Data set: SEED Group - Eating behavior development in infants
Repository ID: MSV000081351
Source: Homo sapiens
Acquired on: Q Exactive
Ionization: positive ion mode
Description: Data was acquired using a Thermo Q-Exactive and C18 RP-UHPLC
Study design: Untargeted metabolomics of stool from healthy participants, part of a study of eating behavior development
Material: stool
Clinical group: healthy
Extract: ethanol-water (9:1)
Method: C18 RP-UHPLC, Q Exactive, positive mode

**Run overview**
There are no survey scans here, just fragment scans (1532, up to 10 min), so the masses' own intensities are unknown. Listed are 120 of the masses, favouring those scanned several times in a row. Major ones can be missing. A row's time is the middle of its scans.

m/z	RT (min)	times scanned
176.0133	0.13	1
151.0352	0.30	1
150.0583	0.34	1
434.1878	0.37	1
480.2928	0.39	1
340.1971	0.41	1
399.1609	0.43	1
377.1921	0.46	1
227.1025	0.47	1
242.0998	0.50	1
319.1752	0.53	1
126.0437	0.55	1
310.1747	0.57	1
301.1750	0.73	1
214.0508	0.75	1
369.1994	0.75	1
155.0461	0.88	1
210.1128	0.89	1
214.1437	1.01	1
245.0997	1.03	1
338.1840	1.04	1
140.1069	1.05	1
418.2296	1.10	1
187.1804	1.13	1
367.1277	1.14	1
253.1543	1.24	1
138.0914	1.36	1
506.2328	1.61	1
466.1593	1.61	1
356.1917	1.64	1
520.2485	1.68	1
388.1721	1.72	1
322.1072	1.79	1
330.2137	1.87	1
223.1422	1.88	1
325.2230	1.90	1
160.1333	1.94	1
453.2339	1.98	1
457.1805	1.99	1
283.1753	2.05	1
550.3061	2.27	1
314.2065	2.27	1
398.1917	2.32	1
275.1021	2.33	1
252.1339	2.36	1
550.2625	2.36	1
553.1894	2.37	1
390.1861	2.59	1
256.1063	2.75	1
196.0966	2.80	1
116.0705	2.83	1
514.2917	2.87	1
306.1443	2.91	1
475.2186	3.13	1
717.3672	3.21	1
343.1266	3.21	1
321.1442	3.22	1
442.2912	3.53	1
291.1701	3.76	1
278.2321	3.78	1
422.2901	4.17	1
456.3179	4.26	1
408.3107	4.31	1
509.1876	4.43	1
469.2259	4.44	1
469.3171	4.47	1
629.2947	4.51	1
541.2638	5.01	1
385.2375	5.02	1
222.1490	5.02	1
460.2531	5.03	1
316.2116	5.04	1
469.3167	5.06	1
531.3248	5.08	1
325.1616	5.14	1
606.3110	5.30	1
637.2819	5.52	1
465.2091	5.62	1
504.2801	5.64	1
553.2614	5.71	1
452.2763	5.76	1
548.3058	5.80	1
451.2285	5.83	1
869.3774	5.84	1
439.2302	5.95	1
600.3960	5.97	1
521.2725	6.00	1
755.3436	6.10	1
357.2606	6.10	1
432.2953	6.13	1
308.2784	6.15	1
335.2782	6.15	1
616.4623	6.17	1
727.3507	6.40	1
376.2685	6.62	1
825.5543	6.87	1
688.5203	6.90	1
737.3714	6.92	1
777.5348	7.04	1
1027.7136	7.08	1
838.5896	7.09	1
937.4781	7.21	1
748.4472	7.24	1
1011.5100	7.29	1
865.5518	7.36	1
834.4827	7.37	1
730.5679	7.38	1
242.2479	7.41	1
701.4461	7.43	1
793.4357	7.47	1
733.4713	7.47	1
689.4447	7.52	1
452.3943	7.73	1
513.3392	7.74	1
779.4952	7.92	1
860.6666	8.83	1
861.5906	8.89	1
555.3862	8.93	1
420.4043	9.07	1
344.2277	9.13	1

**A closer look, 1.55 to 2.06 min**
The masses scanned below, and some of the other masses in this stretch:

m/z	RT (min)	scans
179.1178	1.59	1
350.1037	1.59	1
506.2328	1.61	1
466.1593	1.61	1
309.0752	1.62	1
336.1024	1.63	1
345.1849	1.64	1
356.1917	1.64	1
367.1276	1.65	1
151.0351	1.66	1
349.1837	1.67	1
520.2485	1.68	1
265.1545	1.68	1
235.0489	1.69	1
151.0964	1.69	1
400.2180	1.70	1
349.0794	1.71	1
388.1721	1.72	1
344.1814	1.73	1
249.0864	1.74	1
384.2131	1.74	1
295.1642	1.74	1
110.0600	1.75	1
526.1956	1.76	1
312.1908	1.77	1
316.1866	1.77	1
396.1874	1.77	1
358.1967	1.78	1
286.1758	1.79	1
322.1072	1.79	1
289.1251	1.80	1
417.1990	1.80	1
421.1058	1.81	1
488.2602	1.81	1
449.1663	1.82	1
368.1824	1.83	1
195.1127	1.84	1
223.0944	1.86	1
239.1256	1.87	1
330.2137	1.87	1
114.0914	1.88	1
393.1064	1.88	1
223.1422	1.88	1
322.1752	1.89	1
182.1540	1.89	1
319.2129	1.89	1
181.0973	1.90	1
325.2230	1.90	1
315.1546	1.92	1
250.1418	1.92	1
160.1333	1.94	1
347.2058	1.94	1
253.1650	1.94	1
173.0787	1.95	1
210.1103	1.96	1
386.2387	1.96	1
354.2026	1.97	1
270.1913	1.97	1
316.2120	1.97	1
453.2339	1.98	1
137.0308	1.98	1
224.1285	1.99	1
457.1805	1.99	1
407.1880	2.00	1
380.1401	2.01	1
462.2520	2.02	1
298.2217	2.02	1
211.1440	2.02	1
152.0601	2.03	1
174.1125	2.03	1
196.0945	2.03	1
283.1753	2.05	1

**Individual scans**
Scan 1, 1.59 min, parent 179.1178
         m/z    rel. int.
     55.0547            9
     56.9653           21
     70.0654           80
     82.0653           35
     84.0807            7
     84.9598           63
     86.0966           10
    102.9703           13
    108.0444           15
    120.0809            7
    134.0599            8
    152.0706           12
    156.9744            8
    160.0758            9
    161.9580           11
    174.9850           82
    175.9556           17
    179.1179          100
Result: Ion formula probably C10H15N2O+.

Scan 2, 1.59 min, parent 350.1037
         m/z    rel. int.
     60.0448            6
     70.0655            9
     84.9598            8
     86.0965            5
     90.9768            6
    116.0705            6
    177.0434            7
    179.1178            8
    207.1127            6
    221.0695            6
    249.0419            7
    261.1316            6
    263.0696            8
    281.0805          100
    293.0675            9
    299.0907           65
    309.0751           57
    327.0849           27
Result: Ranked ion formulas (unconfirmed): C20H16NO5+ 0.10. By mass alone: 116.0705 C5H10NO2+, 86.0965 C5H12N+, 70.0655 C4H8N+, 60.0448 C2H6NO+.

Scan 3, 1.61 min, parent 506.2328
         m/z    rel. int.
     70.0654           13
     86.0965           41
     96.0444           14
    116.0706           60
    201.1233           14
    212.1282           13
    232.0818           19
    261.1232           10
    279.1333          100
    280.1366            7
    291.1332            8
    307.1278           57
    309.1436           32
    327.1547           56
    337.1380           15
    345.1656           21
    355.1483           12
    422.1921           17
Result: Ion C21H36N3O11+, likely [M+H]+ of C21H35N3O11; structure open.
Possible structures for C21H35N3O11 [M+H]+ (probability):
- CC(C)CC(NC(=O)C(CC(=O)O)NCC(=O)C(O)C(O)C(O)CO)C(=O)N1CCCC1C(=O)O (in silico): 0.08
- CCC(C)C(NC(=O)C(CC(=O)O)NCC(=O)C(O)C(O)C(O)CO)C(=O)N1CCCC1C(=O)O (in silico): 0.04
- none of these: 0.88
Annotated peaks:
- 70.0654 C4H8N+
- 86.0965 C5H12N+
- 96.0444 C5H6NO+
- 116.0706 C5H10NO2+
- 201.1233 C9H17N2O3+
- 212.1282 C11H18NO3+
- 232.0818 C9H14NO6+
- 261.1232 C14H17N2O3+
- 279.1333 C14H19N2O4+
- 309.1436 C15H21N2O5+
- 327.1547 C15H23N2O6+
- 345.1656 C15H25N2O7+
- 422.1921 C20H28N3O7+

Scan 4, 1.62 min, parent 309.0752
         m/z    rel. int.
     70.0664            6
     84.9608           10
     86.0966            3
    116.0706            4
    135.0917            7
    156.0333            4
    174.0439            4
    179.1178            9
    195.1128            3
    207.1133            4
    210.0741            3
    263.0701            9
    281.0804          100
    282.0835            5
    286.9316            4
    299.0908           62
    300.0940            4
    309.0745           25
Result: Ion formula probably C18H13O5+.
Annotated peaks:
- 263.0701 C17H11O3+ loss of CH2O2
- 281.0804 C17H13O4+ loss of CO
- 309.0745 precursor

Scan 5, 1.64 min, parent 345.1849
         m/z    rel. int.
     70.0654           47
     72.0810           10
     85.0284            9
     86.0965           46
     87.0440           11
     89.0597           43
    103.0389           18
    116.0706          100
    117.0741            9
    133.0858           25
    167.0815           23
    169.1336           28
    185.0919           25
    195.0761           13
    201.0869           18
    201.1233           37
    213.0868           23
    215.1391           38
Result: Ion formula probably C15H26N3O6+. What was isolated is the M+1 isotope of that ion.

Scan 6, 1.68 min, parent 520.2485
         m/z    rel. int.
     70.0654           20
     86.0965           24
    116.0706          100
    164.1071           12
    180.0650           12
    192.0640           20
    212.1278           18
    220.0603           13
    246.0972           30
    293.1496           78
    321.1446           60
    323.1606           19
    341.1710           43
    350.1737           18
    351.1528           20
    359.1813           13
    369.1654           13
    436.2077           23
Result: By mass alone: 164.1071 C10H14NO+, 116.0706 C5H10NO2+, 86.0965 C5H12N+, 70.0654 C4H8N+.

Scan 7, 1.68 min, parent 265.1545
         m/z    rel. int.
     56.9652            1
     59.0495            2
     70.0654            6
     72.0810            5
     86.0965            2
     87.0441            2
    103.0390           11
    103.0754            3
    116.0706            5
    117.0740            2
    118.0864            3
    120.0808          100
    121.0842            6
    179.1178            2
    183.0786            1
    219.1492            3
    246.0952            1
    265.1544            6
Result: Neutral formula C14H20N2O3 ([M+H]+); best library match Phenylalanylvaline, SMILES CC(C)C(NC(=O)C(N)Cc1ccccc1)C(=O)O. No standard was run, so an isomer is possible.
Annotated peaks:
- 70.0654 C4H8N+
- 72.0810 C4H10N+ valine immonium
- 86.0965 C5H12N+
- 118.0864 C5H12NO2+ (*NC(C(=O)O)C(C)C)
- 120.0808 C8H10N+ phenylalanine immonium
- 219.1492 C13H19N2O+ loss of CH2O2
- 265.1544 precursor

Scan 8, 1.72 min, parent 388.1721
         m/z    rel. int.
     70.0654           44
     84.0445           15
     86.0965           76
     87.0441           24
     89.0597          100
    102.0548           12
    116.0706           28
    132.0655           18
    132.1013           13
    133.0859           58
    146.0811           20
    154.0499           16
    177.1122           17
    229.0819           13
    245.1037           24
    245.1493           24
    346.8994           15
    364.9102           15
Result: Ranked ion formulas (unconfirmed): C16H26N3O8+ 0.45. By mass alone: 154.0499 C7H8NO3+, 146.0811 C6H12NO3+, 132.0655 C5H10NO3+, 116.0706 C5H10NO2+, 102.0548 C4H8NO2+, 89.0597 C4H9O2+, 87.0441 C4H7O2+, 86.0965 C5H12N+, 84.0445 C4H6NO+, 70.0654 C4H8N+.

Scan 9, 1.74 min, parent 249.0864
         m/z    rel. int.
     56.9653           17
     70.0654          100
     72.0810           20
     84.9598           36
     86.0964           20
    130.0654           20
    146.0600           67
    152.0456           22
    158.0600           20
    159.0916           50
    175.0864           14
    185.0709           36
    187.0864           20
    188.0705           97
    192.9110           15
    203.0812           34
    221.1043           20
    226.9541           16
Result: Ion C12H13N2O4+, likely [M+H]+ of C12H12N2O4; structure open.
Possible structures for C12H12N2O4 [M+H]+ (probability):
- 2-(carboxyamino)-3-(1H-indol-3-yl)propanoic acid, O=C(O)NC(Cc1c[nH]c2ccccc12)C(=O)O: 0.21
- 2-formamido-3-(5-hydroxy-1H-indol-3-yl)propanoic acid, O=CNC(Cc1c[nH]c2ccc(O)cc12)C(=O)O: 0.04
- O=C(O)C(=O)NCCc1c[nH]c2ccc(O)cc12 (in silico): 0.03
- none of these: 0.72
Annotated peaks:
- 70.0654 C4H8N+
- 130.0654 C9H8N+
- 146.0600 C9H8NO+
- 158.0600 C10H8NO+ loss of C2H5NO3
- 159.0916 C10H11N2+ loss of C2H2O4
- 175.0864 C10H11N2O+ loss of C2H2O3
- 185.0709 C11H9N2O+ loss of CH2O2 + H2O
- 187.0864 C11H11N2O+ loss of CH2O3
- 188.0705 C11H10NO2+ loss of CH3NO2
- 203.0812 C11H11N2O2+ loss of CH2O2

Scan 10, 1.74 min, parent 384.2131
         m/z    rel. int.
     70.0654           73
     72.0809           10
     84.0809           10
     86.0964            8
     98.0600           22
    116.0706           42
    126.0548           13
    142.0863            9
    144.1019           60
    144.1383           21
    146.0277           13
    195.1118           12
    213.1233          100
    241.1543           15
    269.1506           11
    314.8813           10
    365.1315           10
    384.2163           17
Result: Ion C18H30N3O6+, likely [M+H]+ of C18H29N3O6; structure open.
Possible structures for C18H29N3O6 [M+H]+ (probability):
- CC(O)C(=O)NC(C(=O)N1CCCC1C(=O)N1CCCC1C(=O)O)C(C)C (in silico): 0.10
- none of these: 0.90
Annotated peaks:
- 70.0654 C4H8N+
- 72.0809 C4H10N+
- 84.0809 C5H10N+
- 86.0964 C5H12N+
- 98.0600 C5H8NO+
- 116.0706 C5H10NO2+
- 126.0548 C6H8NO2+
- 142.0863 C7H12NO2+
- 144.1019 C7H14NO2+
- 144.1383 C8H18NO+
- 213.1233 C10H17N2O3+
- 241.1543 C12H21N2O3+
- 269.1506 C13H21N2O4+
- 384.2163 precursor

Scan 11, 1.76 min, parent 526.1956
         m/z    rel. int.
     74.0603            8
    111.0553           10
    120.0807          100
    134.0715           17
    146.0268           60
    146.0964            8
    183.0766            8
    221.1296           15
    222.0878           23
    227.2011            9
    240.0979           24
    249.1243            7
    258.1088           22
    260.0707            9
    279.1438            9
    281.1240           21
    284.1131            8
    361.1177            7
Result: By mass alone: 146.0964 C10H12N+, 134.0715 C7H8N3+, 120.0807 C8H10N+, 111.0553 C5H7N2O+, 74.0603 C3H8NO+.

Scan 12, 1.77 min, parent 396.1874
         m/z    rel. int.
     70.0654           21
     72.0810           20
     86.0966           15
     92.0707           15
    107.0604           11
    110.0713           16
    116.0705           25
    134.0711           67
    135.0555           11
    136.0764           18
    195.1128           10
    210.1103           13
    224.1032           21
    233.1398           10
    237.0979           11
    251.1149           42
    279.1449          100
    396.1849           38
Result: Ion formula probably C17H26N5O6+.
Annotated peaks:
- 70.0654 C4H8N+
- 72.0810 C4H10N+
- 86.0966 C5H12N+
- 92.0707 C3H10NO2+
- 107.0604 C6H7N2+
- 110.0713 C5H8N3+
- 116.0705 C5H10NO2+
- 134.0711 C7H8N3+
- 135.0555 C7H7N2O+
- 195.1128 C10H15N2O2+
- 224.1032 C10H14N3O3+
- 233.1398 C12H17N4O+
- 237.0979 C10H13N4O3+
- 279.1449 C13H19N4O3+
- 396.1849 precursor

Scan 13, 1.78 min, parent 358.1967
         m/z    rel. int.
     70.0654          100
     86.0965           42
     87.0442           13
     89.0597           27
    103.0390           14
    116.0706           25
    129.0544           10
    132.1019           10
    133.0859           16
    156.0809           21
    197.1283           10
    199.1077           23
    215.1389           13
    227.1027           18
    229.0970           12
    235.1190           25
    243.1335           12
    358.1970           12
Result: Ion C16H28N3O6+, likely [M+H]+ of C16H27N3O6; structure open.
Annotated peaks:
- 70.0654 C4H8N+
- 86.0965 C5H12N+
- 87.0442 C4H7O2+
- 89.0597 C4H9O2+
- 103.0390 C4H7O3+
- 116.0706 C5H10NO2+
- 129.0544 C6H9O3+
- 132.1019 C6H14NO2+
- 156.0809 C11H10N+
- 197.1283 C10H17N2O2+
- 199.1077 C9H15N2O3+
- 215.1389 C10H19N2O3+
- 227.1027 C10H15N2O4+
- 229.0970 C13H13N2O2+
- 243.1335 C11H19N2O4+
- 358.1970 precursor

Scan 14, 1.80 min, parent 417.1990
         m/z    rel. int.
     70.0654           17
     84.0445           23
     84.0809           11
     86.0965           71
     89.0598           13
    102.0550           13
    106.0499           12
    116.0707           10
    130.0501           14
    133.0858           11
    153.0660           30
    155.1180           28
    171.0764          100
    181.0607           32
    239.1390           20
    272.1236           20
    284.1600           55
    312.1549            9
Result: Ion C17H29N4O8+, likely [M+H]+ of C17H28N4O8; structure open.
Annotated peaks:
- 70.0654 C4H8N+
- 84.0445 C4H6NO+
- 84.0809 C5H10N+
- 86.0965 C5H12N+
- 89.0598 C4H9O2+
- 102.0550 C4H8NO2+
- 106.0499 C3H8NO3+
- 116.0707 C5H10NO2+
- 130.0501 C5H8NO3+
- 153.0660 C7H9N2O2+
- 155.1180 C8H15N2O+
- 171.0764 C7H11N2O3+
- 181.0607 C8H9N2O3+
- 239.1390 C12H19N2O3+
- 272.1236 C11H18N3O5+
- 284.1600 C13H22N3O4+
- 312.1549 C14H22N3O5+

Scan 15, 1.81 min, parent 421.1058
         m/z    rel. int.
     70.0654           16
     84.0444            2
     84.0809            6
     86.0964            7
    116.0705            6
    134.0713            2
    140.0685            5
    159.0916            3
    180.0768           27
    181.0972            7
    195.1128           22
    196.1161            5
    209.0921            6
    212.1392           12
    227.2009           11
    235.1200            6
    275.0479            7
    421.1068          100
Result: Precursor loses C6H10O4 to 275.0479. By mass alone: 159.0916 C10H11N2+, 134.0713 C7H8N3+, 116.0705 C5H10NO2+, 86.0964 C5H12N+, 84.0809 C5H10N+, 84.0444 C4H6NO+, 70.0654 C4H8N+.

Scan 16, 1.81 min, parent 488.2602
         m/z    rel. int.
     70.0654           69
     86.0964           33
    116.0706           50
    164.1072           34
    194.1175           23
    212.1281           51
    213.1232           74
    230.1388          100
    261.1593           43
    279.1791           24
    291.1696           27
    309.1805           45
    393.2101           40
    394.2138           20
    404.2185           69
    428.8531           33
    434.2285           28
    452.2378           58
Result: Ion C22H38N3O9+, likely [M+H]+ of C22H37N3O9; structure open.
Possible structures for C22H37N3O9 [M+H]+ (probability):
- CC(C)CC(NCC(=O)C(O)C(O)C(O)CO)C(=O)N1CCCC1C(=O)N1CCCC1C(=O)O (in silico): 0.12
- CCC(C)C(NCC(=O)C(O)C(O)C(O)CO)C(=O)N1CCCC1C(=O)N1CCCC1C(=O)O (in silico): 0.04
- none of these: 0.84
Annotated peaks:
- 70.0654 C4H8N+
- 86.0964 C5H12N+
- 116.0706 C5H10NO2+
- 164.1072 C10H14NO+
- 194.1175 C11H16NO2+
- 212.1281 C11H18NO3+
- 213.1232 C10H17N2O3+
- 230.1388 C11H20NO4+
- 261.1593 C15H21N2O2+
- 291.1696 C16H23N2O3+
- 309.1805 C16H25N2O4+
- 404.2185 C21H30N3O5+
- 434.2285 C22H32N3O6+ loss of 3 H2O
- 452.2378 C22H34N3O7+ loss of 2 H2O

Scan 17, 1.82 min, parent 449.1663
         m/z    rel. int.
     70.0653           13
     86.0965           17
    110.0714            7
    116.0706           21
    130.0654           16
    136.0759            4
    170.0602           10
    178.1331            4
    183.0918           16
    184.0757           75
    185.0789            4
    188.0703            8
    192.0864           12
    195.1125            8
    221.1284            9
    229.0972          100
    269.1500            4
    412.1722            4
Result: Ranked ion formulas (unconfirmed): C20H25N4O8+ 0.49. By mass alone: 130.0654 C9H8N+, 116.0706 C5H10NO2+, 110.0714 C5H8N3+, 86.0965 C5H12N+, 70.0653 C4H8N+.

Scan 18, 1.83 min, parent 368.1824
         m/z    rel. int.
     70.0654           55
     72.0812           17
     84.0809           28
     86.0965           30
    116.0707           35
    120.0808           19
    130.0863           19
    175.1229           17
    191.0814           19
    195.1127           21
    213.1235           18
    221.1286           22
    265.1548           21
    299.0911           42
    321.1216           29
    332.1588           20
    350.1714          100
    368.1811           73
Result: Ion formula probably C17H26N3O6+. This scan alone may not settle the call.
Annotated peaks:
- 70.0654 C4H8N+
- 72.0812 C4H10N+
- 84.0809 C5H10N+
- 86.0965 C5H12N+
- 116.0707 C5H10NO2+
- 120.0808 C8H10N+
- 130.0863 C6H12NO2+
- 175.1229 C11H15N2+
- 191.0814 C10H11N2O2+
- 195.1127 C10H15N2O2+
- 213.1235 C10H17N2O3+
- 221.1286 C12H17N2O2+
- 265.1548 C14H21N2O3+
- 321.1216 C16H19NO6+•
- 350.1714 C17H24N3O5+ loss of H2O
- 368.1811 precursor

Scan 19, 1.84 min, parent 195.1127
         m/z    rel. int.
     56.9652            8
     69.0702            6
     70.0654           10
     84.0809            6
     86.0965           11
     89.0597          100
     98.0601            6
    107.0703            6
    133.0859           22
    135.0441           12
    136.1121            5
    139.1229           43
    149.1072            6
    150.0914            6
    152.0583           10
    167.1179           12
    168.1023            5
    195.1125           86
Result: Ion C10H15N2O2+, likely [M+H]+ of C10H14N2O2; structure open.
Possible structures for C10H14N2O2 [M+H]+ (probability):
- O=C1C2CCCN2C(=O)C2CCCN12: 0.44
- CC(C)C1NC(=O)C2CC=CN2C1=O: 0.20
- C=CCC1NC(=O)C2CCCN2C1=O: 0.04
- none of these: 0.32
Annotated peaks:
- 69.0702 C5H9+
- 70.0654 C4H8N+
- 84.0809 C5H10N+
- 86.0965 C5H12N+
- 98.0601 C5H8NO+ loss of C5H7NO
- 135.0441 C8H7O2+ loss of C2H8N2
- 136.1121 C9H14N+ loss of CHNO2
- 139.1229 C8H15N2+ loss of C2O2
- 149.1072 C9H13N2+ loss of CH2O2
- 150.0914 C9H12NO+ loss of CH3NO
- 167.1179 C9H15N2O+ loss of CO
- 168.1023 C9H14NO2+ loss of HCN
- 195.1125 precursor

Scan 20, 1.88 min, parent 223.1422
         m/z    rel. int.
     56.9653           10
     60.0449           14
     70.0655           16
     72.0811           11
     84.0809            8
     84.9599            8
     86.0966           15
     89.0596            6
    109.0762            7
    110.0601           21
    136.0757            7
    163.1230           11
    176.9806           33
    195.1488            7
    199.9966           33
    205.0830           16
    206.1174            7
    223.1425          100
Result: Ion formula probably C10H20N2NaO2+. Another ion of the same compound would help confirm this.
Annotated peaks:
- 60.0449 C2H6NO+
- 70.0655 C4H8N+
- 72.0811 C4H10N+
- 84.0809 C5H10N+
- 86.0966 C5H12N+
- 109.0762 C6H9N2+
- 110.0601 C6H8NO+
- 136.0757 C8H10NO+
- 163.1230 C10H15N2+
- 223.1425 precursor

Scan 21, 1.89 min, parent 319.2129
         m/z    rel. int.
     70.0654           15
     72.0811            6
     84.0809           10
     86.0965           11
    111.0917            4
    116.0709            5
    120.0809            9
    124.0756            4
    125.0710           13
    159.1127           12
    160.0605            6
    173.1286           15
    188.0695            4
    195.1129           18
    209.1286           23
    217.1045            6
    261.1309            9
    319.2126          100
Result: Ranked ion formulas (unconfirmed): C17H27N4O2+ 0.26. By mass alone: 173.1286 C8H17N2O2+, 159.1127 C7H15N2O2+, 125.0710 C6H9N2O+, 124.0756 C7H10NO+, 120.0809 C8H10N+, 116.0709 C5H10NO2+, 111.0917 C6H11N2+, 86.0965 C5H12N+, 84.0809 C5H10N+, 72.0811 C4H10N+, 70.0654 C4H8N+.

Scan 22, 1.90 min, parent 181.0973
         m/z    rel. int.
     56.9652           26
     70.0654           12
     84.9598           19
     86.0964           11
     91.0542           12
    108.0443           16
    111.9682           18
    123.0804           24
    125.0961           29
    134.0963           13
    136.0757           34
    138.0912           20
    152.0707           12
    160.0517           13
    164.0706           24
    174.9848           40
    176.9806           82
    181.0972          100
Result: Ion formula probably C9H13N2O2+.

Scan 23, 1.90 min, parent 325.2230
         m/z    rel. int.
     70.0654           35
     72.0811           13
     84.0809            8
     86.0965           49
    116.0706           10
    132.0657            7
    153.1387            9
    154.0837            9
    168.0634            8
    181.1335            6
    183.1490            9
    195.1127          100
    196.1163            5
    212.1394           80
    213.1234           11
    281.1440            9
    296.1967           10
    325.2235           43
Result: Ranked ion formulas (unconfirmed): C16H29N4O3+ 0.60. Top candidate: [M+H]+ of C16H28N4O3. Assuming C16H29N4O3+: assigned product ions: 296.1967 C15H26N3O3+, 213.1234 C10H17N2O3+, 212.1394 C10H18N3O2+, 195.1127 C10H15N2O2+, 183.1490 C10H19N2O+, 181.1335 C10H17N2O+, 153.1387 C9H17N2+, 132.0657 C5H10NO3+, 116.0706 C5H10NO2+, 86.0965 C5H12N+, 84.0809 C5H10N+, 72.0811 C4H10N+, 70.0654 C4H8N+.

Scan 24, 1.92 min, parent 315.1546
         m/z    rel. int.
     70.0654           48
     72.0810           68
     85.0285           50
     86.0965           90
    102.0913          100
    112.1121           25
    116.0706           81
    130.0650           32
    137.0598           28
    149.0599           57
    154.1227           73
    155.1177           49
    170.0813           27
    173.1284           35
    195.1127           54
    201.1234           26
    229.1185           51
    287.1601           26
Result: Ion formula probably C14H23N2O6+.
Annotated peaks:
- 70.0654 C4H8N+
- 72.0810 C4H10N+
- 85.0285 C4H5O2+
- 86.0965 C5H12N+
- 102.0913 C5H12NO+
- 112.1121 C7H14N+
- 116.0706 C5H10NO2+
- 130.0650 C9H8N+
- 137.0598 C8H9O2+
- 149.0599 C9H9O2+
- 154.1227 C9H16NO+
- 155.1177 C8H15N2O+
- 170.0813 C8H12NO3+
- 173.1284 C8H17N2O2+
- 195.1127 C10H15N2O2+
- 201.1234 C9H17N2O3+
- 229.1185 C10H17N2O4+ loss of C4H6O2
- 287.1601 C13H23N2O5+ loss of CO

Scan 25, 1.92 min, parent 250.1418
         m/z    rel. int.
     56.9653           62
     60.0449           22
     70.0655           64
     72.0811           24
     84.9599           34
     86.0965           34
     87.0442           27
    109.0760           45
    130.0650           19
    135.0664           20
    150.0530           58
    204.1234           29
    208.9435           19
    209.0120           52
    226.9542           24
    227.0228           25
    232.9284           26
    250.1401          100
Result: Composition C12H21NNaO3+; not identified further. Another ion of the same compound would help confirm this.

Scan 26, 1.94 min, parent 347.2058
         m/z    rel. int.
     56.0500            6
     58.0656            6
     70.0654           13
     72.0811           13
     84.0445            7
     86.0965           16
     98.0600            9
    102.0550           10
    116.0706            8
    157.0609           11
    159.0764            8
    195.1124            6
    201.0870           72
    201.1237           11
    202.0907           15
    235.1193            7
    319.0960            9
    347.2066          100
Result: By mass alone: 159.0764 C6H11N2O3+, 157.0609 C6H9N2O3+, 116.0706 C5H10NO2+, 102.0550 C4H8NO2+, 98.0600 C5H8NO+, 86.0965 C5H12N+, 84.0445 C4H6NO+, 72.0811 C4H10N+, 70.0654 C4H8N+, 58.0656 C3H8N+, 56.0500 C3H6N+.

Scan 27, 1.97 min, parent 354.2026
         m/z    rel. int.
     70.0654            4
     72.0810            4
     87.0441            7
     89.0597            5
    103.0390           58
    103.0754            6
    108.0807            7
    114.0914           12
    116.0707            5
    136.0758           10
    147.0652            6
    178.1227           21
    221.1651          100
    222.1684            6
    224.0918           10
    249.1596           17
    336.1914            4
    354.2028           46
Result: Ion formula probably C17H28N3O5+.
Annotated peaks:
- 70.0654 C4H8N+
- 72.0810 C4H10N+
- 87.0441 C4H7O2+
- 103.0390 C4H7O3+
- 103.0754 C5H11O2+
- 108.0807 C7H10N+
- 114.0914 C6H12NO+
- 116.0707 C5H10NO2+
- 136.0758 C8H10NO+
- 147.0652 C6H11O4+
- 178.1227 C11H16NO+
- 221.1651 C13H21N2O+
- 224.0918 C11H14NO4+
- 249.1596 C14H21N2O2+
- 336.1914 C17H26N3O4+ loss of H2O
- 354.2028 precursor

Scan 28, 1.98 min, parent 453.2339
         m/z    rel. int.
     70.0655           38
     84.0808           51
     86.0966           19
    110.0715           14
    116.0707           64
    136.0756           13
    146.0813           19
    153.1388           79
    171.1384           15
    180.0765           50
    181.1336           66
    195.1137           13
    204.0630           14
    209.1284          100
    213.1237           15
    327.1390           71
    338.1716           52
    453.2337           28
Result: Ion C21H33N4O7+, likely [M+H]+ of C21H32N4O7; structure open. Likely class: Polypeptides.
Annotated peaks:
- 70.0655 C4H8N+
- 84.0808 C5H10N+
- 86.0966 C5H12N+
- 110.0715 C5H8N3+
- 116.0707 C5H10NO2+
- 136.0756 C8H10NO+
- 146.0813 C6H12NO3+
- 153.1388 C9H17N2+
- 171.1384 C10H19O2+
- 180.0765 C8H10N3O2+
- 181.1336 C10H17N2O+
- 195.1137 C10H15N2O2+
- 209.1284 C11H17N2O2+
- 213.1237 C10H17N2O3+
- 338.1716 C16H24N3O5+
- 453.2337 precursor

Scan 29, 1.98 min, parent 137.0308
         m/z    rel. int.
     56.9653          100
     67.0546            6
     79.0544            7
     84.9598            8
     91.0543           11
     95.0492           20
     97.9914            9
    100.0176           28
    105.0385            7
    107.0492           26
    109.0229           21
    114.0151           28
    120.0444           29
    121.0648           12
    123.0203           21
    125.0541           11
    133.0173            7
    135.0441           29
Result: By mass alone: 91.0543 C7H7+.

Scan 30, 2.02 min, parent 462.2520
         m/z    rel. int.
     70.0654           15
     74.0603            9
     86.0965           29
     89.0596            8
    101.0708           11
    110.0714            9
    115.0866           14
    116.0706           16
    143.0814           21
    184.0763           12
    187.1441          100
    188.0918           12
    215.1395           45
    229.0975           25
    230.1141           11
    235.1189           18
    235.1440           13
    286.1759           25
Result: By mass alone: 143.0814 C6H11N2O2+, 116.0706 C5H10NO2+, 115.0866 C5H11N2O+, 110.0714 C5H8N3+, 101.0708 C4H9N2O+, 89.0596 C4H9O2+, 86.0965 C5H12N+, 74.0603 C3H8NO+, 70.0654 C4H8N+.

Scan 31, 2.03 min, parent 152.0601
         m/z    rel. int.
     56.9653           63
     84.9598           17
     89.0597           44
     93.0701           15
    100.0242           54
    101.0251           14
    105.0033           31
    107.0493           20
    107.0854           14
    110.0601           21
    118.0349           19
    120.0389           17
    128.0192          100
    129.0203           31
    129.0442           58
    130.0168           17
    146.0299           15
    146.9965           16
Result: By mass alone: 110.0601 C6H8NO+, 107.0493 C7H7O+, 89.0597 C4H9O2+.

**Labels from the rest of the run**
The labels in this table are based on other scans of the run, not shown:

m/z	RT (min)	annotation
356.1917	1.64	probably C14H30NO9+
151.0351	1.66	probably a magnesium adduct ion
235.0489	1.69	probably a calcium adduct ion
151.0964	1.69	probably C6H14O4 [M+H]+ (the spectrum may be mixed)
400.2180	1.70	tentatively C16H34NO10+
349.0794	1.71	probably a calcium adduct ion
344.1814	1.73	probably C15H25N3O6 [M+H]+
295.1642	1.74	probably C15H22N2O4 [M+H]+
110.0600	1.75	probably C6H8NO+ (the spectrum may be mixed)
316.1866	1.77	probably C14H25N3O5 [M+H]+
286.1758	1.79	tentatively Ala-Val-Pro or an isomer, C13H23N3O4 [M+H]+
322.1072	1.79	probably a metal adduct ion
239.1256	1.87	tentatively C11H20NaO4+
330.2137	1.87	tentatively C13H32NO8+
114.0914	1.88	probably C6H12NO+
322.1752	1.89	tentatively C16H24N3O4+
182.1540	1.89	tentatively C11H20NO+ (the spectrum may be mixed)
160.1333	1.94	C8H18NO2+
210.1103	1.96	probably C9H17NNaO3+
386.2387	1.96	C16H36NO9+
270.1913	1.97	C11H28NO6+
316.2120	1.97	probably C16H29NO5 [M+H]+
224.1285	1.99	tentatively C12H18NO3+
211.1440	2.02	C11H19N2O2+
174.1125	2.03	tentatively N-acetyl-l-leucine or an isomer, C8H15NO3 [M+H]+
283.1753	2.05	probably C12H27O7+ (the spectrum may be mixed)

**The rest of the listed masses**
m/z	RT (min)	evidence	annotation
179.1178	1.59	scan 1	tentatively C10H15N2O+
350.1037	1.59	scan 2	unknown
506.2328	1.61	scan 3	probably C21H35N3O11 [M+H]+
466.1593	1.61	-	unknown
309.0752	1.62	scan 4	tentatively C18H13O5+
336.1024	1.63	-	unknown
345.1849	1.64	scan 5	perhaps an isotope peak of C15H26N3O6+
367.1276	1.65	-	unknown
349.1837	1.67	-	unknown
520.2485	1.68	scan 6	unknown
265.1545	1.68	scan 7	putatively Phenylalanylvaline, C14H20N2O3 [M+H]+
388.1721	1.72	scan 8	unknown
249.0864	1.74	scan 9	probably C12H12N2O4 [M+H]+
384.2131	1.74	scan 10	probably C18H29N3O6 [M+H]+
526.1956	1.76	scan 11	unknown
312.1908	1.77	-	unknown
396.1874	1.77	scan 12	tentatively C17H26N5O6+
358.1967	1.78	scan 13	probably C16H27N3O6 [M+H]+
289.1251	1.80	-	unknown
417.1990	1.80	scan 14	probably C17H28N4O8 [M+H]+
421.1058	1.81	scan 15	unknown
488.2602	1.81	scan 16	probably C22H37N3O9 [M+H]+
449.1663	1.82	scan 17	unknown
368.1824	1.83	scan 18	tentatively C17H26N3O6+
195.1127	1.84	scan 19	probably C10H14N2O2 [M+H]+
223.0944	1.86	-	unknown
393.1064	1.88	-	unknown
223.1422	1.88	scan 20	tentatively C10H20N2NaO2+
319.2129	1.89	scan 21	unknown
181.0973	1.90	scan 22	tentatively C9H13N2O2+
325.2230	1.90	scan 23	unknown
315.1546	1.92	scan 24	tentatively C14H23N2O6+
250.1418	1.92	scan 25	probably C12H21NNaO3+
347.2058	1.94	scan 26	unknown
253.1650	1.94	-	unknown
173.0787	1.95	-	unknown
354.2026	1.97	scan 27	tentatively C17H28N3O5+
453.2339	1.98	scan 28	probably C21H32N4O7 [M+H]+
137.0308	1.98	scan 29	unknown
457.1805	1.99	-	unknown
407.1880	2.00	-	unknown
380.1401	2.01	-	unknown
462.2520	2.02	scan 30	unknown
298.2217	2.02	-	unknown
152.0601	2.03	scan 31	unknown
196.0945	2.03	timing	probably [M+Na]+ of the molecule that gives 174.1125 (tentatively N-acetyl-l-leucine or an isomer)

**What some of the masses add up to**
- At 2.03 min, 2 masses probably come from one molecule, tentatively N-acetyl-l-leucine or an isomer (C8H15NO3): 174.1125 [M+H]+ and 196.0945 [M+Na]+.